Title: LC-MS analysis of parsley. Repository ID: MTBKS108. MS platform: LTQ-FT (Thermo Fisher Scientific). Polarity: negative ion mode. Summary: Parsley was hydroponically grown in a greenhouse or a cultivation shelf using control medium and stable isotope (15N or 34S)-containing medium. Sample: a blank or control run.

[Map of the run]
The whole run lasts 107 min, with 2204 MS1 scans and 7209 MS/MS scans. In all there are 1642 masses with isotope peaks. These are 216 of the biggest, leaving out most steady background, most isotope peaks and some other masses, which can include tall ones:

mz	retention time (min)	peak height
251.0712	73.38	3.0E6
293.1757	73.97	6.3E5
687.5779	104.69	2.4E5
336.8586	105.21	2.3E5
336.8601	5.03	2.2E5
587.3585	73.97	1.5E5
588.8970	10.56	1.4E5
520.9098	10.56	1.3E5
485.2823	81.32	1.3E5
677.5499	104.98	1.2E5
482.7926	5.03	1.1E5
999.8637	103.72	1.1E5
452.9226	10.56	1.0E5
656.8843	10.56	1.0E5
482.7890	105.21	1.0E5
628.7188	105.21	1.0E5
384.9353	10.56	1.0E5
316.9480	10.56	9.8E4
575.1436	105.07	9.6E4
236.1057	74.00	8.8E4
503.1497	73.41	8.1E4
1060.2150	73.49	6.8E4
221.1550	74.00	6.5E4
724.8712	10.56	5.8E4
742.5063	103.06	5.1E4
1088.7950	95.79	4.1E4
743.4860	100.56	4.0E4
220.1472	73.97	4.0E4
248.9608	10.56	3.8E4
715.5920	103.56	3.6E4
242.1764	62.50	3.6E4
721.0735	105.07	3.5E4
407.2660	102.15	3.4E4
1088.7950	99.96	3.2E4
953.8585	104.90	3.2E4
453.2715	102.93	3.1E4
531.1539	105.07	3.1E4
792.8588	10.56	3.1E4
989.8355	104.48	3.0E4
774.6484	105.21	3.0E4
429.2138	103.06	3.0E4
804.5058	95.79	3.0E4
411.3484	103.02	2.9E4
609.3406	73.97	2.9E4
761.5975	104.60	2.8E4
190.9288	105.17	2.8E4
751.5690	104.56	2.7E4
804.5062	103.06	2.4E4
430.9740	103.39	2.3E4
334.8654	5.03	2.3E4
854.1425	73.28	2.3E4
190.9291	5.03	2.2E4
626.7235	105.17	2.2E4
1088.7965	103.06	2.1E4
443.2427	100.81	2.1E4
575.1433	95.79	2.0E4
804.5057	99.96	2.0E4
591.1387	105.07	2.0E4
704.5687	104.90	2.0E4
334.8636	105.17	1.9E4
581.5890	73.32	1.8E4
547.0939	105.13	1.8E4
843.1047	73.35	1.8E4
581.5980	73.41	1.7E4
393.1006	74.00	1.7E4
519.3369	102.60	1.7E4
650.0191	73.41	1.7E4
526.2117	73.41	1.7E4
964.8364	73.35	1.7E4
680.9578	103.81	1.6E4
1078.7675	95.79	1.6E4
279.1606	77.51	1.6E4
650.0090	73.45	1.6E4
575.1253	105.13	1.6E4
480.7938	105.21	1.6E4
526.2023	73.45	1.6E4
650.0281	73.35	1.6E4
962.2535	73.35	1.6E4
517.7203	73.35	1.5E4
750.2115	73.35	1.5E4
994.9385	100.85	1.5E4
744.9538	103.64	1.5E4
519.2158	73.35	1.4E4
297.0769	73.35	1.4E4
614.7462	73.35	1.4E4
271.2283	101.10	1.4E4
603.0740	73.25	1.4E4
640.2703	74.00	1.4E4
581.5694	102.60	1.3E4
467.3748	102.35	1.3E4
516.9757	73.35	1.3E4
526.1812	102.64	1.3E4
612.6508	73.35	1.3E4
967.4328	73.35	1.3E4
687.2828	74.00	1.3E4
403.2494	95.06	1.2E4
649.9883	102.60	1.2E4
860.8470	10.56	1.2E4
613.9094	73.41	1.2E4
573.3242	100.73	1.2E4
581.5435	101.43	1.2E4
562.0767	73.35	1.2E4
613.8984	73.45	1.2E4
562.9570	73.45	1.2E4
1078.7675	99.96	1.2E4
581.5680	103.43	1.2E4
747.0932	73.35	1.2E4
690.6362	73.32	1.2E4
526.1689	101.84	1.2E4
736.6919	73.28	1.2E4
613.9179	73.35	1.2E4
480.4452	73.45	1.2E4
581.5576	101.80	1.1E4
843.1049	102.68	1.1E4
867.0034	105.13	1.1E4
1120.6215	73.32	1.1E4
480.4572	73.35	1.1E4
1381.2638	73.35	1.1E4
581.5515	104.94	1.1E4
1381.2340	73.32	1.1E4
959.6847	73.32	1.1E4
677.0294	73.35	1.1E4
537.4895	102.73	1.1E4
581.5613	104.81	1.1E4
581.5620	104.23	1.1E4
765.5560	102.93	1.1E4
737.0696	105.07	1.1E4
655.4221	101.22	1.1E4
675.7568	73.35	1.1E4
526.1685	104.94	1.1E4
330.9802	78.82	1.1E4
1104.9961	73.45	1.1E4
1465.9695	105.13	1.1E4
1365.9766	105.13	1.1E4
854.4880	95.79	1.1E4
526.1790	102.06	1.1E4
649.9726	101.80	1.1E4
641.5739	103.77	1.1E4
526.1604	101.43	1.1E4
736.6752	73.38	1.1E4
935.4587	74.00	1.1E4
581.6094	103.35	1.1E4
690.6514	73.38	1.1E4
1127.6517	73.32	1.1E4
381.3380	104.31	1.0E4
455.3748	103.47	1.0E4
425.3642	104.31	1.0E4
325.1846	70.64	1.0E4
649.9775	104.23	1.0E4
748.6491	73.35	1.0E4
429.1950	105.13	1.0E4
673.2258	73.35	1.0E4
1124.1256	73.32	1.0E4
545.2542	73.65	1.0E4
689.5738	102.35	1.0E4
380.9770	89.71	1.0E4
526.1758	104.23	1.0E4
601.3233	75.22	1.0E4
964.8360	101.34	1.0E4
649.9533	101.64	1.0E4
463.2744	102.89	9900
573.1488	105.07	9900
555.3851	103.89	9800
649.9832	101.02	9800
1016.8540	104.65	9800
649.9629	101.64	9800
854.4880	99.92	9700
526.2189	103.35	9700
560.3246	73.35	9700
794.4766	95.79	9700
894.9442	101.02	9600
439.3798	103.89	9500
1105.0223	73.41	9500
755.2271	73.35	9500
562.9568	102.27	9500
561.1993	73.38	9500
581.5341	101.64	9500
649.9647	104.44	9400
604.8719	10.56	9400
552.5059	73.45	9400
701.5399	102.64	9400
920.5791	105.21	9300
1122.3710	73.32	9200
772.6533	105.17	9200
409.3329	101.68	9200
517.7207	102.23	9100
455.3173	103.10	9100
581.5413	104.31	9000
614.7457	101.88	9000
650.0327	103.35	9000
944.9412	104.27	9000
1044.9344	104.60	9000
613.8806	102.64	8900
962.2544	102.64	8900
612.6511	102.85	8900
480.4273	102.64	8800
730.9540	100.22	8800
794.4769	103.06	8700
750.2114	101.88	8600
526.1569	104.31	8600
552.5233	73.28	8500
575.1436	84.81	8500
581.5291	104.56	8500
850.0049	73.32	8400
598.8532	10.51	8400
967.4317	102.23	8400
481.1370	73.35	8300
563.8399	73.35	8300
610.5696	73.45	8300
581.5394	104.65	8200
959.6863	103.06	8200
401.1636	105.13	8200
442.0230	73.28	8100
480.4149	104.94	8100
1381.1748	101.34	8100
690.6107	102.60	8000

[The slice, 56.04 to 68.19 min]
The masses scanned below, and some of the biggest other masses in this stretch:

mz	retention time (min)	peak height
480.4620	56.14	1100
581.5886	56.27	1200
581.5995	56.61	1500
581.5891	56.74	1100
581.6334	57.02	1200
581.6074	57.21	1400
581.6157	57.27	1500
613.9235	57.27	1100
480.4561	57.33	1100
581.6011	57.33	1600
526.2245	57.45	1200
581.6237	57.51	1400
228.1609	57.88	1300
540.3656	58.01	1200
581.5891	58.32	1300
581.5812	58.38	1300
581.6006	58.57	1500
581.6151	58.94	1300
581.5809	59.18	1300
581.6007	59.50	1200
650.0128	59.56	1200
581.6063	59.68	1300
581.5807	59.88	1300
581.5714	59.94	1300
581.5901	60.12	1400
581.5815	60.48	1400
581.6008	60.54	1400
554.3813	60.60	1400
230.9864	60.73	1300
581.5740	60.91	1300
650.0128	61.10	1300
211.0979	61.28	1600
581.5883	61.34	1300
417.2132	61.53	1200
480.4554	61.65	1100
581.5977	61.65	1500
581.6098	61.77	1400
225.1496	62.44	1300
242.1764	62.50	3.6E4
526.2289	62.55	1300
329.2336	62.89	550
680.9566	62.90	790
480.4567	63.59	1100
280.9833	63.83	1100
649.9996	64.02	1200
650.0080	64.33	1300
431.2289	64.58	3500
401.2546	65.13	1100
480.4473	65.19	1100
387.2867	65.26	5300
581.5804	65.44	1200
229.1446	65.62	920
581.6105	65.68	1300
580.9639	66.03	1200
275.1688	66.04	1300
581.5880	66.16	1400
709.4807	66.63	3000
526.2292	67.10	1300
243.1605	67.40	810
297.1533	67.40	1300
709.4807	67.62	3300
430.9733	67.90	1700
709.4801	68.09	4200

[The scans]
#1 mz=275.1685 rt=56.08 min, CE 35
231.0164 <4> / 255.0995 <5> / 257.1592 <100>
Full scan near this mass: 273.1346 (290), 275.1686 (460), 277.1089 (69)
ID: Ion formula C14H27O3S-; adduct and structure open.

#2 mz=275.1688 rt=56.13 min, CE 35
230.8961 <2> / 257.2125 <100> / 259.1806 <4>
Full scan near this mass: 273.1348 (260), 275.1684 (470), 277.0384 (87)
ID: Ion formula probably C14H27O3S-. This scan alone may not settle the call. Much of the strong signal is not assigned to this ion.

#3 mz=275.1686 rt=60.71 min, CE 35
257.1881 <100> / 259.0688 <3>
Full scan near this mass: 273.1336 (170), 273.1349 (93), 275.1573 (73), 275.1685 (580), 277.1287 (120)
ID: Ion formula probably C14H27O3S-. This scan alone may not settle the call. Much of the strong signal is not assigned to this ion.

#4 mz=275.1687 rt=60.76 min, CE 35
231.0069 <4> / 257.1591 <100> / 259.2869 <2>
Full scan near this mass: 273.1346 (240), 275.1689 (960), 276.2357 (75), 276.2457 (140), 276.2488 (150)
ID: Ion formula C14H27O3S-; adduct and structure open.

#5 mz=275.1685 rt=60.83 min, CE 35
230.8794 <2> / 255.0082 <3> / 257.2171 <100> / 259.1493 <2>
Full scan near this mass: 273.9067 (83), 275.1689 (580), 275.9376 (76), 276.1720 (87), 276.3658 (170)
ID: Ion formula probably C14H27O3S-. This scan alone may not settle the call. Much of the strong signal is not assigned to this ion.

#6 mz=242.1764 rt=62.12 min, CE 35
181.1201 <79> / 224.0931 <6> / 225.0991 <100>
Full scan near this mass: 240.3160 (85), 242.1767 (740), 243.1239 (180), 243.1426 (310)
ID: Ion formula probably C13H24NO3-. This scan alone may not settle the call. Much of the strong signal is not assigned to this ion.

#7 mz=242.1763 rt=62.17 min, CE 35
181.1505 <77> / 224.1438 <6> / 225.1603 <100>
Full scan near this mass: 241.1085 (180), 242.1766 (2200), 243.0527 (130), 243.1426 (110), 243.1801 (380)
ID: Ion formula probably C13H24NO3-. This scan alone may not settle the call. Much of the strong signal is not assigned to this ion.

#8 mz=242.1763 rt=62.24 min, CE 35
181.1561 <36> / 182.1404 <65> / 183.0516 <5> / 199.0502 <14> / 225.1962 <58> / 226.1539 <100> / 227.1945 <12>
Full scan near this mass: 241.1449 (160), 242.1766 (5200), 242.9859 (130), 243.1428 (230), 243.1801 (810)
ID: Ion formula probably C13H24NO3-. This scan alone may not settle the call. Much of the strong signal is not assigned to this ion.

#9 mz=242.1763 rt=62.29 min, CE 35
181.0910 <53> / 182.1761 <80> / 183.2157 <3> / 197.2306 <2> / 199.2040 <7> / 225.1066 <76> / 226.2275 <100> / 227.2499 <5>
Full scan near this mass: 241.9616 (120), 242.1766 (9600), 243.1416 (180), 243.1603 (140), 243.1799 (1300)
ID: Ion formula probably C13H24NO3-. This scan alone may not settle the call. Much of the strong signal is not assigned to this ion.

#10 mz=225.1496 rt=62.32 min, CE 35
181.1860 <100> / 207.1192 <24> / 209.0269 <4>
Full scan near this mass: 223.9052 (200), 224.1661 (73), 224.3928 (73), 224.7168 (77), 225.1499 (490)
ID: Ion formula probably C13H21O3-. Much of the strong signal is not assigned to this ion.

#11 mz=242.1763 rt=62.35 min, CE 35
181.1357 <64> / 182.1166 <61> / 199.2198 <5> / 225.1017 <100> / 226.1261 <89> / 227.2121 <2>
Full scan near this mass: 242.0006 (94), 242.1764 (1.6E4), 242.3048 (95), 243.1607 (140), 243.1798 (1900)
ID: Ion formula probably C13H24NO3-. This scan alone may not settle the call. Much of the strong signal is not assigned to this ion.

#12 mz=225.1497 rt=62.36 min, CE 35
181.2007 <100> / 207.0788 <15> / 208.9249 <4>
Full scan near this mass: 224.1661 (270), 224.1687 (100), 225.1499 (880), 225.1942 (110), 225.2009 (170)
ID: Ion formula probably C13H21O3-. Much of the strong signal is not assigned to this ion.

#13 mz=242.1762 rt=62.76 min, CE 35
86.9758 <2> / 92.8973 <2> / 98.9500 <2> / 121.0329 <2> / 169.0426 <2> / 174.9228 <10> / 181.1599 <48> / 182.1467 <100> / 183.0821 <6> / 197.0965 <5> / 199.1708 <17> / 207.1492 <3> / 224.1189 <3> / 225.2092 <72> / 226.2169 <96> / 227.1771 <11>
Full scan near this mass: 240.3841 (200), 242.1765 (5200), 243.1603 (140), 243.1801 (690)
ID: Neutral losses: HNCO to 199.1708. Ion formula probably C13H24NO3-. This scan alone may not settle the call. Much of the strong signal is not assigned to this ion.

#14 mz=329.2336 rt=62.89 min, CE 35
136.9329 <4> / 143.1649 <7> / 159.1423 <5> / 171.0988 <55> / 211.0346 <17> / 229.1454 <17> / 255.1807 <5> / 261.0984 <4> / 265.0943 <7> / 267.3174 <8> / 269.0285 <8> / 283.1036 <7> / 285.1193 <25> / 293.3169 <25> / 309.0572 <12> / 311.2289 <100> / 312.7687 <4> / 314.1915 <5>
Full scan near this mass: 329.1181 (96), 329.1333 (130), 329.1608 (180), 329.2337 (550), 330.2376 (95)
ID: Ion C18H33O5-, likely [M-H]- of C18H34O5; structure open. Much of the strong signal is not assigned to this ion.

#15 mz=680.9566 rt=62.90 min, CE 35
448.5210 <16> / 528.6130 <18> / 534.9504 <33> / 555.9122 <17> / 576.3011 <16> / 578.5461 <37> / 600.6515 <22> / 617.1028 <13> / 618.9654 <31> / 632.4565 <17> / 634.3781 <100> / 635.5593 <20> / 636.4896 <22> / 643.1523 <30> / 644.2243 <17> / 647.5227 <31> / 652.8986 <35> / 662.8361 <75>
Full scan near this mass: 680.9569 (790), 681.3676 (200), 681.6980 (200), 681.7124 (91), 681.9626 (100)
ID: Reads as inorganic or metal-containing ion.

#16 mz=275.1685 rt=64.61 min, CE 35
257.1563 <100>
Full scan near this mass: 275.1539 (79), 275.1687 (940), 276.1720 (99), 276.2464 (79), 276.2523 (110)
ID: Ion formula probably C14H27O3S-.

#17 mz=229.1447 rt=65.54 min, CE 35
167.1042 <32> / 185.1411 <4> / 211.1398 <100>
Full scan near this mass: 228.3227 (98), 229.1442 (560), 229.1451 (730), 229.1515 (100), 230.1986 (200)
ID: Ion C12H21O4-, likely [M-H]- of C12H22O4; structure open. Much of the strong signal is not assigned to this ion.

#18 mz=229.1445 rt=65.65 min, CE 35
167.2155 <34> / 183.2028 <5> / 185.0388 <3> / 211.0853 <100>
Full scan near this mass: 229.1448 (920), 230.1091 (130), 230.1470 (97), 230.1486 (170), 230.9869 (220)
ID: Ion formula probably C12H21O4-. Much of the strong signal is not assigned to this ion.

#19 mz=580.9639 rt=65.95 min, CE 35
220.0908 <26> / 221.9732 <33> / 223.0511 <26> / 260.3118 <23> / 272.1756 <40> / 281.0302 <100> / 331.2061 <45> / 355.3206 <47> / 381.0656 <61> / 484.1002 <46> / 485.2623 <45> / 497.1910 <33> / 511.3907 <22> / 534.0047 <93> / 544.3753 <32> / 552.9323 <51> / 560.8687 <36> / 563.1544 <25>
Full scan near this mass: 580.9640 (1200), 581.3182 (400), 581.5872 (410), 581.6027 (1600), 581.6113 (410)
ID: Neutral losses: C2H4 to 552.9323. The spectrum may be mixed.

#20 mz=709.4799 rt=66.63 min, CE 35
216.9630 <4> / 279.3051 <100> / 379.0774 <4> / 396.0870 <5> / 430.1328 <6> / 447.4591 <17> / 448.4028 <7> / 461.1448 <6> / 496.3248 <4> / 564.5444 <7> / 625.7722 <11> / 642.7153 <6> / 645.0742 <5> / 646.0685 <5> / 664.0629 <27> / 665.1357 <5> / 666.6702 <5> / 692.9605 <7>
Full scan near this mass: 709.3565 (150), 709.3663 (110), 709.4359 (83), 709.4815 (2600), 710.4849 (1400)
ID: Ion formula probably C40H70O8P-. This scan alone may not settle the call.
Candidates for C40H71O8P [M-H]-, with the chance of each: 0.06 CCCCC=CCC=CCCCCCCCC(=O)OCC(COP(=O)(O)OCC)OC(=O)CCCCCCCC=CCC=CCCCCC; 0.04 CCCCCC=CCC=CCCCCCCCC(=O)OCC(COP(=O)(O)OC)OC(=O)CCCCCCCC=CCC=CCCCCC; 0.90 something else

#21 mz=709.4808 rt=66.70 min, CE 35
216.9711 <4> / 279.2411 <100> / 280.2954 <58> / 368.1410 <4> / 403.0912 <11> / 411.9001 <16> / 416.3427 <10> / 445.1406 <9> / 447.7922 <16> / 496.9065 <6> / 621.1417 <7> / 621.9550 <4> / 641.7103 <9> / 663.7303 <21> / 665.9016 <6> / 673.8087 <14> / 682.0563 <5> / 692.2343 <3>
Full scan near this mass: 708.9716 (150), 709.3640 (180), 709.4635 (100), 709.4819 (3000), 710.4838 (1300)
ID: Ion formula probably C40H70O8P-. This scan alone may not settle the call. Much of the strong signal is not assigned to this ion.

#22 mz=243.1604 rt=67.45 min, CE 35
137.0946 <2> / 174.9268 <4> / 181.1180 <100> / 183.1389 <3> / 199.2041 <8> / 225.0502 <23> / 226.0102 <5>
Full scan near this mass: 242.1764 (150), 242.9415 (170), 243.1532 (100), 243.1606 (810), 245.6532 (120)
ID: Ion formula probably C13H23O4-. Much of the strong signal is not assigned to this ion.

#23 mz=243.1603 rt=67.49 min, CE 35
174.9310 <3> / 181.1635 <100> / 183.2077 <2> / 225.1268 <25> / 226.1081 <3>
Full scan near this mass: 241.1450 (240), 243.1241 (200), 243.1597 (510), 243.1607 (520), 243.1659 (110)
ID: Ion formula probably C13H23O4-. Much of the strong signal is not assigned to this ion. The spectrum may be mixed.

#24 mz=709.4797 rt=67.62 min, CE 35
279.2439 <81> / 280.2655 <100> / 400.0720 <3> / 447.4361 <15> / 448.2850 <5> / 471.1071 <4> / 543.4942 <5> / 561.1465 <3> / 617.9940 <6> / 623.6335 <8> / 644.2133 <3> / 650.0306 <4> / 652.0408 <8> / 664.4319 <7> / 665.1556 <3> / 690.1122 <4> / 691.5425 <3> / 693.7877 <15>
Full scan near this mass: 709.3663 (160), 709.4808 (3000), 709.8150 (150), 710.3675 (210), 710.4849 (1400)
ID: Formula candidates: C42H65N2O7-, score 0.35.

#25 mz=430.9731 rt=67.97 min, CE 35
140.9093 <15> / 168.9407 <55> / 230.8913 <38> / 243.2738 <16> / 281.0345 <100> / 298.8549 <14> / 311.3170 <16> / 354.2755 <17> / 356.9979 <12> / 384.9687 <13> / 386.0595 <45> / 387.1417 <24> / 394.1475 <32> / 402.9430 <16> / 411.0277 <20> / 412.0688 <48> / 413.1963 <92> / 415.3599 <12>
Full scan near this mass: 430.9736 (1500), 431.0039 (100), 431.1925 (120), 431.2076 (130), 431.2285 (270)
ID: Neutral losses: C2H4 to 402.9430, CH2O2 to 384.9687.

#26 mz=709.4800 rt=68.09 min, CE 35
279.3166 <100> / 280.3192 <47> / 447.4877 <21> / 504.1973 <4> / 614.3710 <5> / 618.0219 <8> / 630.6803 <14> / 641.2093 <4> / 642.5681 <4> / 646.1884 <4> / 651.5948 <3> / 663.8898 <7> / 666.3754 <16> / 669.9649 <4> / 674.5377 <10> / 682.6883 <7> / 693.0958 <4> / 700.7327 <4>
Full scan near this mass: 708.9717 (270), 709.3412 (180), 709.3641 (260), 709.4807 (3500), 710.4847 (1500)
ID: Ion formula probably C40H70O8P-. This scan alone may not settle the call. Much of the strong signal is not assigned to this ion.

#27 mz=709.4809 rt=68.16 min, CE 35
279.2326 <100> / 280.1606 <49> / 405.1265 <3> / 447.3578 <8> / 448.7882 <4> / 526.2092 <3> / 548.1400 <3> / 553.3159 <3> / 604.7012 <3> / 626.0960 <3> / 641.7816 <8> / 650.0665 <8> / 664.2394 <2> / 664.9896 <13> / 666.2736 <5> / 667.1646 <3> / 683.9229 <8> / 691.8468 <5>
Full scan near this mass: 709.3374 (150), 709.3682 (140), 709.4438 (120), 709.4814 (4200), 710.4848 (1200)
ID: Ion C40H70O8P-, likely [M-H]- of C40H71O8P; structure open.
Candidates for C40H71O8P [M-H]-, with the chance of each: 0.11 CCCCC=CCC=CCCCCCCCC(=O)OCC(COP(=O)(O)OCC)OC(=O)CCCCCCCC=CCC=CCCCCC; 0.06 CCCCCC=CCC=CCCCCCCCC(=O)OCC(COP(=O)(O)OC)OC(=O)CCCCCCCC=CCC=CCCCCC; 0.03 CCCC=CCC=CCCCCCCCC(=O)OCC(COP(=O)(O)OCCC)OC(=O)CCCCCCCC=CCC=CCCCCC; 0.80 something else

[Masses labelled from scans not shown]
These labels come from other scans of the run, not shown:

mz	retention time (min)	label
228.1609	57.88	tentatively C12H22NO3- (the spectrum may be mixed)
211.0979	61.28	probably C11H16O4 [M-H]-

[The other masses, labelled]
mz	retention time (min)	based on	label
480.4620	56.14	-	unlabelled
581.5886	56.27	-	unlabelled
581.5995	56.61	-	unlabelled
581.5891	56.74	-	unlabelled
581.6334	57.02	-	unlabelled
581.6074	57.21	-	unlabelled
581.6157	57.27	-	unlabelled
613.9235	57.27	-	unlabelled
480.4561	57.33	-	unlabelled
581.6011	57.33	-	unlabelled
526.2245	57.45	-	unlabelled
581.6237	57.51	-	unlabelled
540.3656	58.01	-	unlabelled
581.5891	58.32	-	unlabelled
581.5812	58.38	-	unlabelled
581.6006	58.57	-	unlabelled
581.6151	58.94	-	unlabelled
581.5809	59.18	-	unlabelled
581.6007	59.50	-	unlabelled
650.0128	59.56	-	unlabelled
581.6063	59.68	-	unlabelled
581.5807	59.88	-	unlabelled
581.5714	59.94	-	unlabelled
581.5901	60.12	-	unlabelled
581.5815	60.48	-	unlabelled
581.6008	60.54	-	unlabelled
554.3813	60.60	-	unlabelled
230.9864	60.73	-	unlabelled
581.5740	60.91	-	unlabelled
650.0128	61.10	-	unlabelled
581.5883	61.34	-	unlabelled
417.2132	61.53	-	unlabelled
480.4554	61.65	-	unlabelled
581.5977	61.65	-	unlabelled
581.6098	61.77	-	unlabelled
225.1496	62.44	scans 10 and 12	tentatively C13H21O3- (the spectrum may be mixed)
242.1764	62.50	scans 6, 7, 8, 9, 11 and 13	tentatively C13H24NO3- (the spectrum may be mixed)
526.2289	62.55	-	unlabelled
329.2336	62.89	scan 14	probably C18H34O5 [M-H]- (the spectrum may be mixed)
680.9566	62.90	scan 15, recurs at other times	probably an inorganic or metal-containing ion (perhaps background, or a peak's tail)
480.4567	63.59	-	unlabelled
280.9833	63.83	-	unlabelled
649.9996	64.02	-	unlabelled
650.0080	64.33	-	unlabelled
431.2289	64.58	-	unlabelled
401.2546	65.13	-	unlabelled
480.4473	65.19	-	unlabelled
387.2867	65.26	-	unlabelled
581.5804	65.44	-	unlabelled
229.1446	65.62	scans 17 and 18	probably C12H22O4 [M-H]- (the spectrum may be mixed)
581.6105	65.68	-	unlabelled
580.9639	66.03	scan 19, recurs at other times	unlabelled (perhaps background, or a peak's tail)
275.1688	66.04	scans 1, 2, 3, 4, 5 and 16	C14H27O3S-
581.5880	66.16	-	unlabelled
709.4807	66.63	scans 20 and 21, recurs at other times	tentatively C40H70O8P- (perhaps background, or a peak's tail)
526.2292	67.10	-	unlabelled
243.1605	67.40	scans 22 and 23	tentatively C13H23O4- (the spectrum may be mixed)
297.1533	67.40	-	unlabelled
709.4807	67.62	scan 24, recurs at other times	unlabelled (perhaps background, or a peak's tail)
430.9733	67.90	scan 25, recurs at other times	unlabelled (perhaps background, or a peak's tail)
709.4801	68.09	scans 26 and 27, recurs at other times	probably C40H71O8P [M-H]- (perhaps background, or a peak's tail)